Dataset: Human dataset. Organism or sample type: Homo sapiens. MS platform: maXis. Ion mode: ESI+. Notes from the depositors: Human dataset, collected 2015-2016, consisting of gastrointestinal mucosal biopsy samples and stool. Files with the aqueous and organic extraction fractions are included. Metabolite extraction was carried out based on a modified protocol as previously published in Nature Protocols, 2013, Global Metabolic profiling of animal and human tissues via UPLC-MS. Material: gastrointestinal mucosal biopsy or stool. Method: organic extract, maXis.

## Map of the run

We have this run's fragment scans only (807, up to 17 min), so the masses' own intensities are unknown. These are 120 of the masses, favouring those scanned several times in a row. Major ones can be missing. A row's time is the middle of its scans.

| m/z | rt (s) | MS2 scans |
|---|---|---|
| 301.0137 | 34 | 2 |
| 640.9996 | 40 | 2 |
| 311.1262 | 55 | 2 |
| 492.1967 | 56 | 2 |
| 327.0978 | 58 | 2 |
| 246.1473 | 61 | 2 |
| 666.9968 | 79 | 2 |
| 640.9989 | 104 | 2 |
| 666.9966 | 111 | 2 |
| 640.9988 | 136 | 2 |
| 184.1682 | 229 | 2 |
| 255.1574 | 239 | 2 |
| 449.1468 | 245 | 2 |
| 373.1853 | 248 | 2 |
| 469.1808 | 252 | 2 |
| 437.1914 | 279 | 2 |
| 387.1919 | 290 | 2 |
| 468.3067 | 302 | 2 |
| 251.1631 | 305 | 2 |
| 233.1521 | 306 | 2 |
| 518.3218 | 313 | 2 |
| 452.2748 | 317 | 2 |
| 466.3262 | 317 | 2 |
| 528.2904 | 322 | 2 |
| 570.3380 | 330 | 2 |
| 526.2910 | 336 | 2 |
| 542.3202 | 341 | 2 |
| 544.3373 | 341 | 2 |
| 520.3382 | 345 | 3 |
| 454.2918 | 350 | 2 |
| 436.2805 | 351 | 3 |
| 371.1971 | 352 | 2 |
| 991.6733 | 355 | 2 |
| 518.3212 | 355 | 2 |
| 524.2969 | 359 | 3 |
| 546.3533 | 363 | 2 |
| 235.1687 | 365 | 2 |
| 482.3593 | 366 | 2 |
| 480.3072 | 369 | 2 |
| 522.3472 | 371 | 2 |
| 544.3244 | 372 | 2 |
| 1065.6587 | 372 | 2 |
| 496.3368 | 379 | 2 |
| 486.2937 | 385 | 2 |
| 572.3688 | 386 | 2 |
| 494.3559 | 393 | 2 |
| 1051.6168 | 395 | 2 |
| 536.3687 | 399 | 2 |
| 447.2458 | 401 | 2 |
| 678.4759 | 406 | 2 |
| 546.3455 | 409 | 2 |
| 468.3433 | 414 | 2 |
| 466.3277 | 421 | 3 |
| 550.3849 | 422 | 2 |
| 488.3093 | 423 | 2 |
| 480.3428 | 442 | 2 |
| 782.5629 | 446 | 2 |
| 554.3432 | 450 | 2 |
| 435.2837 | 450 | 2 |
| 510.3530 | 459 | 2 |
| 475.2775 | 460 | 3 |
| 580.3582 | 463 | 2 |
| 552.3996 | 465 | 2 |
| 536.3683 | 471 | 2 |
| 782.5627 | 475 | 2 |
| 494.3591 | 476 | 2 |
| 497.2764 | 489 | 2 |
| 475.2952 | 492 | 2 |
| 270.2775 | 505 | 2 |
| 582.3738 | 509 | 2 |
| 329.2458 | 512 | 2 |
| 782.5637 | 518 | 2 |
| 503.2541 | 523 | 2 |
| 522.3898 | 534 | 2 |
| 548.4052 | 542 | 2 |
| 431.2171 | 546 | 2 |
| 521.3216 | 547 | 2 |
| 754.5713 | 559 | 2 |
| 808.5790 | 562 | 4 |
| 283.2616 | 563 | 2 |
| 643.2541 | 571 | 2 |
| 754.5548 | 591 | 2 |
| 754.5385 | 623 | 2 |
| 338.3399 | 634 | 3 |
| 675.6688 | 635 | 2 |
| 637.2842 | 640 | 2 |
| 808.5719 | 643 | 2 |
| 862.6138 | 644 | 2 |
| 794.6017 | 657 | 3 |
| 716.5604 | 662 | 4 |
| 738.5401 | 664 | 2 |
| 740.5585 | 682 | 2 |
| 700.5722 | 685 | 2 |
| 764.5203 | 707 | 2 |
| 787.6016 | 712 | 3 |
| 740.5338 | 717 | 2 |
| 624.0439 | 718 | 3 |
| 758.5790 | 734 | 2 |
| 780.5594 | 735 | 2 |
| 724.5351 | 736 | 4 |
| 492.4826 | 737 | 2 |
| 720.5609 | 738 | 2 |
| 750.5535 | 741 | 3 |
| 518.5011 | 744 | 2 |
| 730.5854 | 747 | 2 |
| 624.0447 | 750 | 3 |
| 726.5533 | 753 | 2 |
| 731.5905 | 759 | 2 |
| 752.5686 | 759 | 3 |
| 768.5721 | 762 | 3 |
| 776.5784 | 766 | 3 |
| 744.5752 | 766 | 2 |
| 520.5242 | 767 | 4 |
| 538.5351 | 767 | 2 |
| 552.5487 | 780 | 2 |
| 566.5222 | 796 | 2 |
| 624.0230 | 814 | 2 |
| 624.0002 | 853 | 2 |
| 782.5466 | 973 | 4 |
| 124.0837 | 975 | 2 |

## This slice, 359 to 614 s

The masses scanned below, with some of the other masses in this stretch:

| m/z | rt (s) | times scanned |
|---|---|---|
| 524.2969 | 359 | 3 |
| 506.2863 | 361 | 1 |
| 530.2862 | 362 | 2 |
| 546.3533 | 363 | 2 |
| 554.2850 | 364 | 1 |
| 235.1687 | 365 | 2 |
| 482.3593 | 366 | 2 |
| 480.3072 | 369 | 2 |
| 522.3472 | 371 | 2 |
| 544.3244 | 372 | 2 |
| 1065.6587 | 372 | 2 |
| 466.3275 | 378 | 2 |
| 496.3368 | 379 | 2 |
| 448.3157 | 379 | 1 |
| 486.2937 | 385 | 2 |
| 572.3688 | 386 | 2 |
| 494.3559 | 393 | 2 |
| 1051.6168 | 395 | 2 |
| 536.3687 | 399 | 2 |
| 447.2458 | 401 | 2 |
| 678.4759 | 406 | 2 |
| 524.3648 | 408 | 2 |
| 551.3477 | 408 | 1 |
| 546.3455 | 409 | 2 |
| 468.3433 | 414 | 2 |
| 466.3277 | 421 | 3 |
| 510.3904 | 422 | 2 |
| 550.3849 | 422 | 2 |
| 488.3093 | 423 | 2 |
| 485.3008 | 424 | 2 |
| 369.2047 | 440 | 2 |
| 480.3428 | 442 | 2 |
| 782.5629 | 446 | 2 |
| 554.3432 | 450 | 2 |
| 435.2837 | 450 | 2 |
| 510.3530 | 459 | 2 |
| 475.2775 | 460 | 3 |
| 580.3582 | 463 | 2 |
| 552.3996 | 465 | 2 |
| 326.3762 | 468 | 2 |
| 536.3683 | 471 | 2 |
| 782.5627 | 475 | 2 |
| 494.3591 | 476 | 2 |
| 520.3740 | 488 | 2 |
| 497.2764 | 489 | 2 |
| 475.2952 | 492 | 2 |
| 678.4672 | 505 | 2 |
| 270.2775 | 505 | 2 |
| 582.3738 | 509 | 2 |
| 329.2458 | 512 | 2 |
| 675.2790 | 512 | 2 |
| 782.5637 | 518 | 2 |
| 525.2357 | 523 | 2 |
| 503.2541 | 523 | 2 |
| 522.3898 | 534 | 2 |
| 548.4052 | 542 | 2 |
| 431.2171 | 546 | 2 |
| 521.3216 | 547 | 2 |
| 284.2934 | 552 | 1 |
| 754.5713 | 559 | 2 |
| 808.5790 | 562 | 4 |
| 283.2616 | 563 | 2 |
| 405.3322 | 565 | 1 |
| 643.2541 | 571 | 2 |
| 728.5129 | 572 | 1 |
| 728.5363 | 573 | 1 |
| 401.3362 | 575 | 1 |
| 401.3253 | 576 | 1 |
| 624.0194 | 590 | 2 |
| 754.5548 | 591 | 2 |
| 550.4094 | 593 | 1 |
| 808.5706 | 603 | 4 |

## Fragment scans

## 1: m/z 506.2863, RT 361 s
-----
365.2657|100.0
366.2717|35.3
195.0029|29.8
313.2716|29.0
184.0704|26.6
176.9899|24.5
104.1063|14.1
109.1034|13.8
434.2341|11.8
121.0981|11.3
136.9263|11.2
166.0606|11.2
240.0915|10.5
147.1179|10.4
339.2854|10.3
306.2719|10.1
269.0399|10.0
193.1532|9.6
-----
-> Tentative composition C24H45NO8P+. A better scan would help confirm this.

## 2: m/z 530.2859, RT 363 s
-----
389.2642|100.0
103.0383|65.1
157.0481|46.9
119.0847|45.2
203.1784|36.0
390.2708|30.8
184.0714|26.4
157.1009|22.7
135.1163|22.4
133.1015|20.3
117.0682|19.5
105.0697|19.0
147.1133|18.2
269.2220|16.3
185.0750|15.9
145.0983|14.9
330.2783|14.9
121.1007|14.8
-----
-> Ion formula C26H45NO8P+; adduct and structure open. Class: Glycerophospholipids.
Peak formulas, by exact mass:
- 103.0383 C4H7O3+
- 105.0697 C8H9+
- 119.0847 C9H11+
- 121.1007 C9H13+
- 135.1163 C10H15+
- 157.0481 C7H9O4+
- 157.1009 C12H13+
- 203.1784 C15H23+
- 330.2783 C22H36NO+

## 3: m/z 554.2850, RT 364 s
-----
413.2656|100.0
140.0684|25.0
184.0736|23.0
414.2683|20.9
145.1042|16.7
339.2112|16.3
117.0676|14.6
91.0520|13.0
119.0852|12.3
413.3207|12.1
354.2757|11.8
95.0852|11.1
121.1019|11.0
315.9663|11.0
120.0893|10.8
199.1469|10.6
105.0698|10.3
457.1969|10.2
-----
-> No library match. No confident formula. Precursor loses C2H8NO4P to 413.2656. By mass alone: 119.0852 C9H11+, 105.0698 C8H9+, 95.0852 C7H11+.

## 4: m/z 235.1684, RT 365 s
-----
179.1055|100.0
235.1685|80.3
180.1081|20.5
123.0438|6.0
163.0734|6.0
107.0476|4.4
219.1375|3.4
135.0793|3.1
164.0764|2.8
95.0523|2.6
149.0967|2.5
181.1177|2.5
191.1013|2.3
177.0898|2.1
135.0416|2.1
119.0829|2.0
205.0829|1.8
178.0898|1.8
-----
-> C15H23O2+; most likely C15H22O2 as [M+H]+. No structure assigned. A better scan would help confirm this.
Peak formulas, by exact mass:
- 107.0476 C7H7O+ (loss of C8H16O)
- 123.0438 C7H7O2+ (loss of C8H16)
- 179.1055 C11H15O2+ (loss of C4H8)
- 235.1685 C15H23O2+ precursor
Ranked candidates for C15H22O2 [M+H]+:
- CCc1ccc(C(=O)OC(CC)C(C)C)cc1 0.12
- other 0.88

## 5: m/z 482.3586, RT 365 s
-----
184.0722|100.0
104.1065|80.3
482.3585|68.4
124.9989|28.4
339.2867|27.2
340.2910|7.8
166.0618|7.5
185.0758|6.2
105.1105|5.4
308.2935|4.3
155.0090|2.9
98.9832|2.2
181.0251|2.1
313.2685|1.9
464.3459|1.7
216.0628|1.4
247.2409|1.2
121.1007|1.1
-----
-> Likely the lipid LPC O-16:0 (C24H52NO6P, [M+H]+).
Peak formulas, by exact mass:
- 104.1065 C5H14NO+
- 124.9989 C2H6O4P+
- 166.0618 C5H13NO3P+
- 339.2867 C21H39O3+
- 482.3585 C24H53NO6P+ precursor

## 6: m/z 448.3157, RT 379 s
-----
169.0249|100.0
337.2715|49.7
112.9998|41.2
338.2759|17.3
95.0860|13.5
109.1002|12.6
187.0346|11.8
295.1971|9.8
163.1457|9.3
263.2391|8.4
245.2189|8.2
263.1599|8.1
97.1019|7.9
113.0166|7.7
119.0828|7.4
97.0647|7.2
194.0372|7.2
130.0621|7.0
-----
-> Tentative composition C23H47NO5P+. This ion alone may not settle the call.
Peak formulas, by exact mass:
- 97.0647 C6H9O+
- 109.1002 C8H13+
- 112.9998 CH6O4P+
- 169.0249 C4H10O5P+

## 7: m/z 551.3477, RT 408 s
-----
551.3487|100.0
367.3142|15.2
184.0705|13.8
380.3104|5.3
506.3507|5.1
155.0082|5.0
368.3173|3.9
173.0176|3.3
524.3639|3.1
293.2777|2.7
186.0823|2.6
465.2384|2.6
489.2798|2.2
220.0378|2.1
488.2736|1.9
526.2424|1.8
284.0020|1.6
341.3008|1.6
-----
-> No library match. No confident formula.

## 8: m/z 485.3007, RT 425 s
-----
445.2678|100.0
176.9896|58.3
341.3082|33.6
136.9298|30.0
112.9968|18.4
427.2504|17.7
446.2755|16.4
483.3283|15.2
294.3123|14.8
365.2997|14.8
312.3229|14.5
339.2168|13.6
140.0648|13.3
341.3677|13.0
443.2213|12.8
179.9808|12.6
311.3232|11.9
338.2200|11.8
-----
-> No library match. No confident formula.

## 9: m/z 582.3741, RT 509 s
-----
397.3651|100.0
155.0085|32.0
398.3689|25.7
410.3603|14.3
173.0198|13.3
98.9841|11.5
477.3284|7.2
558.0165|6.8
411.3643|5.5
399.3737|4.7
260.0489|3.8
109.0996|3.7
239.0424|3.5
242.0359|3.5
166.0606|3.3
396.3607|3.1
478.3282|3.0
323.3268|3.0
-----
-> A weak lead: LPS 22:0, C28H56NO9P, [M+H]+.
Peak formulas, by exact mass:
- 98.9841 H4O4P+
- 173.0198 C3H10O6P+
- 397.3651 C25H49O3+ (loss of C3H8NO6P)
- 410.3603 C25H48NO3+ (loss of C3H9O6P)

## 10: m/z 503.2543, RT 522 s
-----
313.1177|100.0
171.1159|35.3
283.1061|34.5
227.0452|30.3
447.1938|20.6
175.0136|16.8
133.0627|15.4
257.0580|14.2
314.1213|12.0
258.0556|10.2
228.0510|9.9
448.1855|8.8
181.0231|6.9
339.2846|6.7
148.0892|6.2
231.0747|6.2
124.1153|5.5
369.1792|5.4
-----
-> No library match. No confident formula. By mass alone: 171.1159 C13H15+.

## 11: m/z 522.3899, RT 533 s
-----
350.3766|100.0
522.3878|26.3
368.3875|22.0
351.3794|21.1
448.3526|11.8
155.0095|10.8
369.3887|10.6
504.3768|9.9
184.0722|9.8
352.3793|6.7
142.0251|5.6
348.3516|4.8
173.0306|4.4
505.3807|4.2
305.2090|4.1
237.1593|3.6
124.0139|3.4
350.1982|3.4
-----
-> A weak lead: LPE O-22:1, C27H56NO6P, [M+H]+.
Peak formulas, by exact mass:
- 142.0251 C2H9NO4P+
- 155.0095 C3H8O5P+
- 350.3766 C24H48N+ (loss of C3H9O6P)
- 368.3875 C24H50NO+ (loss of C3H7O5P)
- 448.3526 C24H51NO4P+ (loss of C3H6O2)
- 504.3768 C27H55NO5P+ (loss of H2O)
- 522.3878 C27H57NO6P+ precursor

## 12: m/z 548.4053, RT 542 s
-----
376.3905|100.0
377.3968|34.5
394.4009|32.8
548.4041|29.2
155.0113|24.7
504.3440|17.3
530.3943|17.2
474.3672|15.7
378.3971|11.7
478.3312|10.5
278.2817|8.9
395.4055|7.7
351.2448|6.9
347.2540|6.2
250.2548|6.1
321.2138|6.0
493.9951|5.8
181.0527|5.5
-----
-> Likely the lipid LPE O-24:2 (C29H58NO6P, [M+H]+).
Peak formulas, by exact mass:
- 278.2817 C19H36N+
- 376.3905 C26H50N+ (loss of C3H9O6P)
- 394.4009 C26H52NO+ (loss of C3H7O5P)
- 474.3672 C26H53NO4P+ (loss of C3H6O2)
- 504.3440 C26H51NO6P+ (loss of C3H8)
- 530.3943 C29H57NO5P+ (loss of H2O)
- 548.4041 C29H59NO6P+ precursor

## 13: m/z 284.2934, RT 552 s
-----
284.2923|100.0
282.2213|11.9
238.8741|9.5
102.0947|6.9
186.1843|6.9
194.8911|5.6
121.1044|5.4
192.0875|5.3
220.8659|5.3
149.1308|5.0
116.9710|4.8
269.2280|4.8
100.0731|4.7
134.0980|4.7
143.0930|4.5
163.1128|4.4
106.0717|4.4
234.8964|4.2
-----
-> Tentative composition C18H38NO+.

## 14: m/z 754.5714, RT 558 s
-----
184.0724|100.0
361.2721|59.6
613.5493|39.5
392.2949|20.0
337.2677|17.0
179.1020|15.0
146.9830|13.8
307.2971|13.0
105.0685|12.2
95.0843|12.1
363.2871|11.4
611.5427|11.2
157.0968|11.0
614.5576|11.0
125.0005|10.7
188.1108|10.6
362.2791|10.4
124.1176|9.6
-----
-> Tentative composition C43H81NO7P+. Class: Glycerophospholipids.
Peak formulas, by exact mass:
- 95.0843 C7H11+
- 105.0685 C8H9+
- 146.9830 C4H4O4P+
- 307.2971 C21H39O+
- 361.2721 C23H37O3+
- 362.2791 C19H41NO3P+
- 363.2871 C23H39O3+
- 613.5493 C41H73O3+ (loss of C2H8NO4P)
- 614.5576 C37H77NO3P+ (loss of C6H4O4)

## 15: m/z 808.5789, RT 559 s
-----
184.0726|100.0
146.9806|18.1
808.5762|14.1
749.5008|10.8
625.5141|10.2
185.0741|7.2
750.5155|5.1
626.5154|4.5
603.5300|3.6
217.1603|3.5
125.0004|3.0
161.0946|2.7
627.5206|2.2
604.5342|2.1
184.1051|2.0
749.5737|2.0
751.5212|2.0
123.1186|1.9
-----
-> Likely the lipid PC 38:5 (C46H82NO8P, [M+H]+). A better scan would help confirm this.

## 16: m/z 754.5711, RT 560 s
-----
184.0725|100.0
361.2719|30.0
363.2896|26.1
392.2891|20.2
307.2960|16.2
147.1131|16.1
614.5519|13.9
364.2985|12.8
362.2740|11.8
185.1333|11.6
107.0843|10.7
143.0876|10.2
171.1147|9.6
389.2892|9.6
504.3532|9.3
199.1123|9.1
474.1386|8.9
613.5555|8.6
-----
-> Tentative composition C43H81NO7P+. Class: Glycerophospholipids.
Peak formulas, by exact mass:
- 107.0843 C8H11+
- 361.2719 C23H37O3+
- 364.2985 C26H38N+
- 392.2891 C20H43NO4P+

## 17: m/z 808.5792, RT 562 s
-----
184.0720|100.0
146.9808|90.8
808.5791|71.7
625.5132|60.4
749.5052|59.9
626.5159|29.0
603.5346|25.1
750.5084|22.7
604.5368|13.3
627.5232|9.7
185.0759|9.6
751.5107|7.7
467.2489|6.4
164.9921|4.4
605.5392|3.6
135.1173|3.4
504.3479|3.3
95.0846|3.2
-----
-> Likely the lipid PC 38:5 (C46H82NO8P, [M+H]+). A better scan would help confirm this.
Peak formulas, by exact mass:
- 604.5368 C35H75NO4P+
- 749.5052 C43H74O8P+ (loss of C3H9N)
- 808.5791 C46H83NO8P+ precursor

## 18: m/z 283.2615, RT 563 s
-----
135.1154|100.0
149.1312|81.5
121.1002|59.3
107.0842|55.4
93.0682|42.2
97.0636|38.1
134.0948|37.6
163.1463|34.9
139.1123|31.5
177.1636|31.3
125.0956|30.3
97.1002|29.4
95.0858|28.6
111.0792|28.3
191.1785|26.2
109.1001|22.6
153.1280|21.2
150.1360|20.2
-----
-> Ion formula C18H35O2+; adduct and structure open. A better scan would help confirm this.
Peak formulas, by exact mass:
- 95.0858 C7H11+ (loss of C11H24O2)
- 97.0636 C6H9O+ (loss of C12H26O)
- 97.1002 C7H13+ (loss of C11H22O2)
- 107.0842 C8H11+
- 109.1001 C8H13+ (loss of C10H22O2)
- 111.0792 C7H11O+ (loss of C11H24O)
- 121.1002 C9H13+
- 125.0956 C8H13O+ (loss of C10H22O)
- 135.1154 C10H15+
- 149.1312 C11H17+

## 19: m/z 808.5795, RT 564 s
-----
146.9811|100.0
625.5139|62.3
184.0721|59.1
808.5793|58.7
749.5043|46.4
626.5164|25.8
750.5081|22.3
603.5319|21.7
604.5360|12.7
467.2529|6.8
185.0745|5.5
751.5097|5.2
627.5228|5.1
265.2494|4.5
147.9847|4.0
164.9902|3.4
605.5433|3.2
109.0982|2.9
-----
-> Ion formula C44H84NNaO8P+; adduct and structure open. Class: Glycerophospholipids.
Peak formulas, by exact mass:
- 146.9811 C2H5NaO4P+
- 265.2494 C16H34NaO+
- 467.2529 C23H41NaO6P+
- 749.5043 C41H75NaO8P+ (loss of C3H9N)
- 808.5793 C44H84NNaO8P+ precursor

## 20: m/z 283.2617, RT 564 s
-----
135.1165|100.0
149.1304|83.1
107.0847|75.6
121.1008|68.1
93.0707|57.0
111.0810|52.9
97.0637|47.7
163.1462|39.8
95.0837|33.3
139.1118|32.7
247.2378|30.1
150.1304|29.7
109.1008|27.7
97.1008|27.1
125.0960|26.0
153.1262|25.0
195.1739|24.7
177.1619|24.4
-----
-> C18H35O2+; most likely C18H34O2 as [M+H]+. No structure assigned.

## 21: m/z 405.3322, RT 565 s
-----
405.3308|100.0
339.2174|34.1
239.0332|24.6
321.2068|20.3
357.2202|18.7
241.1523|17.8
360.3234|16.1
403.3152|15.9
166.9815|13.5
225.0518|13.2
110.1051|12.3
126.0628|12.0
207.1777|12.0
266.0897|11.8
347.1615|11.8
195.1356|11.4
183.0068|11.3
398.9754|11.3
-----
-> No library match. No confident formula.

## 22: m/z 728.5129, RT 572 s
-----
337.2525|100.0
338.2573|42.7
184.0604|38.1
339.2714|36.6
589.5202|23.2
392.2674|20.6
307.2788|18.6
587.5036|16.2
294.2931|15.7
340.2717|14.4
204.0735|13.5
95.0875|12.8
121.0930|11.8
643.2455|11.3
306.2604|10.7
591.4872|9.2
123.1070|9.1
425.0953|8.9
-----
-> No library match. No confident formula.

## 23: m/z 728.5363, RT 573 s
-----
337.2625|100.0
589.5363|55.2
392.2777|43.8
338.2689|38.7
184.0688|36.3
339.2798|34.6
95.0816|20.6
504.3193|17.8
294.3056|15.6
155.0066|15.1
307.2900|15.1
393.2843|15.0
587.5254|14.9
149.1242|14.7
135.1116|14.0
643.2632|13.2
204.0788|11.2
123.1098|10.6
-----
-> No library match. No confident formula. By mass alone: 135.1116 C5H15N2O2+.

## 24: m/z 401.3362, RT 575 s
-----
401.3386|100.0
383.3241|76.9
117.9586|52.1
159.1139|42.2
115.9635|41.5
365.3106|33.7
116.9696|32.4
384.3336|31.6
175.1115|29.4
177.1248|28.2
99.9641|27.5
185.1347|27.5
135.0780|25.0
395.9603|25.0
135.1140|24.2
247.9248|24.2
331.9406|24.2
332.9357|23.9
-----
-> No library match. No confident formula. Precursor loses H2O to 383.3241.

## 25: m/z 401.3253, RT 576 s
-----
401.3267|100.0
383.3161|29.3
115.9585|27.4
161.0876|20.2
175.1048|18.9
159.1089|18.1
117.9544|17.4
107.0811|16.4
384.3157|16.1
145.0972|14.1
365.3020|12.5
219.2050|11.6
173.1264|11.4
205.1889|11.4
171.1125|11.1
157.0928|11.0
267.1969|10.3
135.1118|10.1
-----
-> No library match. No confident formula. Precursor loses 2 H2O to 365.3020. By mass alone: 135.1118 C5H15N2O2+, 107.0811 C3H11N2O2+.

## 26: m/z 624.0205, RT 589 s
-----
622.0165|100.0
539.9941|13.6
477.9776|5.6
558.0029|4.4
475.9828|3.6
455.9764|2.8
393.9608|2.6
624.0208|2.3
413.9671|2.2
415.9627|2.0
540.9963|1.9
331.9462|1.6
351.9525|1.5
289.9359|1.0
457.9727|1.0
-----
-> Likely inorganic or metal-containing ion.

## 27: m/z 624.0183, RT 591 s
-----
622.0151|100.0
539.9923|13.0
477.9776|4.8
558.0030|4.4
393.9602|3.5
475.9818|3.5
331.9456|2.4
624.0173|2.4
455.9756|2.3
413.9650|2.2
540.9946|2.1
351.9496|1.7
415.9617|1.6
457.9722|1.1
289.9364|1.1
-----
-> Likely inorganic or metal-containing ion.

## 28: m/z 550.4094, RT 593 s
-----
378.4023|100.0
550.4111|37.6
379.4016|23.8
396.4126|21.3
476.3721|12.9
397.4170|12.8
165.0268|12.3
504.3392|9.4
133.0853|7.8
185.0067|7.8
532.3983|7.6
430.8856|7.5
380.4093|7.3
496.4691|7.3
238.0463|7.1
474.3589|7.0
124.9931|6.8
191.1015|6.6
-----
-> Tentative composition C32H56NO6+. Much of the strong signal is not assigned to this ion.

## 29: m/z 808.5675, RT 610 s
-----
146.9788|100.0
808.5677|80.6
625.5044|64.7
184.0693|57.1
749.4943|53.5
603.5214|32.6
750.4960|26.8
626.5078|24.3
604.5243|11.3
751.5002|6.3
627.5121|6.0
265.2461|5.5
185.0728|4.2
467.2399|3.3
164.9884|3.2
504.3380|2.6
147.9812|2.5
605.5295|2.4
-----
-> C42H83NO11P+; most likely C42H82NO11P as [M+H]+. No structure assigned. Class: Glycerophospholipids. A better scan would help confirm this.
Peak formulas, by exact mass:
- 146.9788 C3HNO6+•
- 749.4943 C39H74O11P+ (loss of C3H9N)
- 808.5677 C42H83NO11P+ precursor
Ranked candidates for C42H82NO11P [M+H]+:
- CCCCCCCCCCCCCCCC(=O)OCC(COP(=O)([O-])OCC[N+](C)(C)C)OC(=O)CCCCCCCC1OOC(CCCCCCCC)O1 0.28
- other 0.72

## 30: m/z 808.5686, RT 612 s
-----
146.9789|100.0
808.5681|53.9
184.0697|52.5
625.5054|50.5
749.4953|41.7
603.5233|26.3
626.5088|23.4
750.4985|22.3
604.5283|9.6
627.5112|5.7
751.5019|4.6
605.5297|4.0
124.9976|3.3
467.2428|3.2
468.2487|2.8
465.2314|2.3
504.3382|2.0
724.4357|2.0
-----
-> Tentative composition C42H83NO11P+. A better scan would help confirm this.
Peak formulas, by exact mass:
- 146.9789 C3HNO6+•
- 749.4953 C39H74O11P+ (loss of C3H9N)
- 808.5681 C42H83NO11P+ precursor
Ranked candidates for C42H82NO11P [M+H]+:
- CCCCCCCCCCCCCCCC(=O)OCC(COP(=O)([O-])OCC[N+](C)(C)C)OC(=O)CCCCCCCC1OOC(CCCCCCCC)O1 0.28
- other 0.72

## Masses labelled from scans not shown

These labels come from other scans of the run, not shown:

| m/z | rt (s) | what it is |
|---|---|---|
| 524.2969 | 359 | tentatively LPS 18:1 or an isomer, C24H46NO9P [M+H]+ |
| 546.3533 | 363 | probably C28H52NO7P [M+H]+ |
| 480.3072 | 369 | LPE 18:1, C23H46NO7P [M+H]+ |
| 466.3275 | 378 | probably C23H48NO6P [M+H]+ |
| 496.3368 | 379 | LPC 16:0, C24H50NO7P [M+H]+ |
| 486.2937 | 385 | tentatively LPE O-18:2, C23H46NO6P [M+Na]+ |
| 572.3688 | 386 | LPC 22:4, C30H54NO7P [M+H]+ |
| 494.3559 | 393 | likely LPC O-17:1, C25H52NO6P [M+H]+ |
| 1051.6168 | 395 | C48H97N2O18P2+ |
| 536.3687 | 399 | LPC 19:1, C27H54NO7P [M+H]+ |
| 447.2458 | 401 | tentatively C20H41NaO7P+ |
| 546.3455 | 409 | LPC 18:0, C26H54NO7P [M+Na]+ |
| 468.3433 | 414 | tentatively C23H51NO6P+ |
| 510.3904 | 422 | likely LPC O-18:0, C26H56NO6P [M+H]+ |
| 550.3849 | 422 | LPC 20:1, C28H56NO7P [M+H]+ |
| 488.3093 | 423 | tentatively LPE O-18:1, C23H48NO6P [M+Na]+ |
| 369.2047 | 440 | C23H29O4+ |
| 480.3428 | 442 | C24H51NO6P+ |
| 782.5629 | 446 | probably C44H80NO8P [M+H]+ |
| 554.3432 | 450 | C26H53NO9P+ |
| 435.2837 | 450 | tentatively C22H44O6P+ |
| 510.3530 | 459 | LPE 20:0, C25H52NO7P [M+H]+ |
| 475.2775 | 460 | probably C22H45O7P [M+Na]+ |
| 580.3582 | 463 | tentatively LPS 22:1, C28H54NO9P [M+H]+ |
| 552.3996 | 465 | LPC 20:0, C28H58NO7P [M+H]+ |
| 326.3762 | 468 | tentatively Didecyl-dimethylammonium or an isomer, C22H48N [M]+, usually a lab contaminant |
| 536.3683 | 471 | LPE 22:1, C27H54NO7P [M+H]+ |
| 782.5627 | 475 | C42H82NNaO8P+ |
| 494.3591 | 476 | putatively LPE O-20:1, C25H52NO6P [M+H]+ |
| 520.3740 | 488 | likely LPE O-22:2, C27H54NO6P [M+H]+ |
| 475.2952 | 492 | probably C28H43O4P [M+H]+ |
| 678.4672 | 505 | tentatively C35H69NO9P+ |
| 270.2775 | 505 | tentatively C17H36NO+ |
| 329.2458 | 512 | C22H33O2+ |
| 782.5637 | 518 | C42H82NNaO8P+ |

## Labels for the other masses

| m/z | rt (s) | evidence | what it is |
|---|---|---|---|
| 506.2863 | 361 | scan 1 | tentatively C24H45NO8P+ |
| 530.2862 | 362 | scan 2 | C26H45NO8P+ |
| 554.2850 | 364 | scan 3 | no label |
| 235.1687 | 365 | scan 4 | probably C15H22O2 [M+H]+ |
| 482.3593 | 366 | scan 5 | likely LPC O-16:0, C24H52NO6P [M+H]+ |
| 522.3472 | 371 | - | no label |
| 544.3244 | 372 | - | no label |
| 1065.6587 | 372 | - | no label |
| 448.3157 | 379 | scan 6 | tentatively C23H47NO5P+ |
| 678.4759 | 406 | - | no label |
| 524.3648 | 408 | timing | probably [M+H]+ of the molecule that gives 546.3455 (LPC 18:0) |
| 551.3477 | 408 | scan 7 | no label |
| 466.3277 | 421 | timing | probably [M+H]+ of the molecule that gives 488.3093 (tentatively LPE O-18:1) |
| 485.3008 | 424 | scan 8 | no label |
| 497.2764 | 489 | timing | probably [M+Na]+ of the molecule that gives 475.2952 (C28H43O4P) |
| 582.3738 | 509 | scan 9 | tentatively LPS 22:0, C28H56NO9P [M+H]+ |
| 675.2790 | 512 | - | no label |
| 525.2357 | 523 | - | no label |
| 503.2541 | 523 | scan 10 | no label |
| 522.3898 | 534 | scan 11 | tentatively LPE O-22:1, C27H56NO6P [M+H]+ |
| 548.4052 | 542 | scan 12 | likely LPE O-24:2, C29H58NO6P [M+H]+ |
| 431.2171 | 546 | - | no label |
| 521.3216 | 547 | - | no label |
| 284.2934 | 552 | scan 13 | tentatively C18H38NO+ |
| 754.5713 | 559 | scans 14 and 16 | tentatively C43H81NO7P+ |
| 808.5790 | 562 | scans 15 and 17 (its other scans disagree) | likely PC 38:5, C46H82NO8P [M+H]+ |
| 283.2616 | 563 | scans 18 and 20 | probably C18H34O2 [M+H]+ |
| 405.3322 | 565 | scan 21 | no label |
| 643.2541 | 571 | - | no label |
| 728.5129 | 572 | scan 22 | no label |
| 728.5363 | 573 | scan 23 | no label |
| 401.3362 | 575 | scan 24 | no label |
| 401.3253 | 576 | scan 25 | no label |
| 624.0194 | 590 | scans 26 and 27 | probably an inorganic or metal-containing ion |
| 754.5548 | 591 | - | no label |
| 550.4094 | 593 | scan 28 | tentatively C32H56NO6+ (the spectrum may be mixed) |
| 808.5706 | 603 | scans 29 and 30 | probably C42H82NO11P [M+H]+ |

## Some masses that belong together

- At 409 s, 2 masses probably come from one molecule, LPC 18:0 (C26H54NO7P): 546.3455 [M+Na]+ and 524.3648 [M+H]+.
- At 423 s, 2 masses probably come from one molecule, tentatively LPE O-18:1 (C23H48NO6P): 488.3093 [M+Na]+ and 466.3277 [M+H]+.
- At 492 s, 2 masses probably come from one molecule, C28H43O4P: 475.2952 [M+H]+ and 497.2764 [M+Na]+.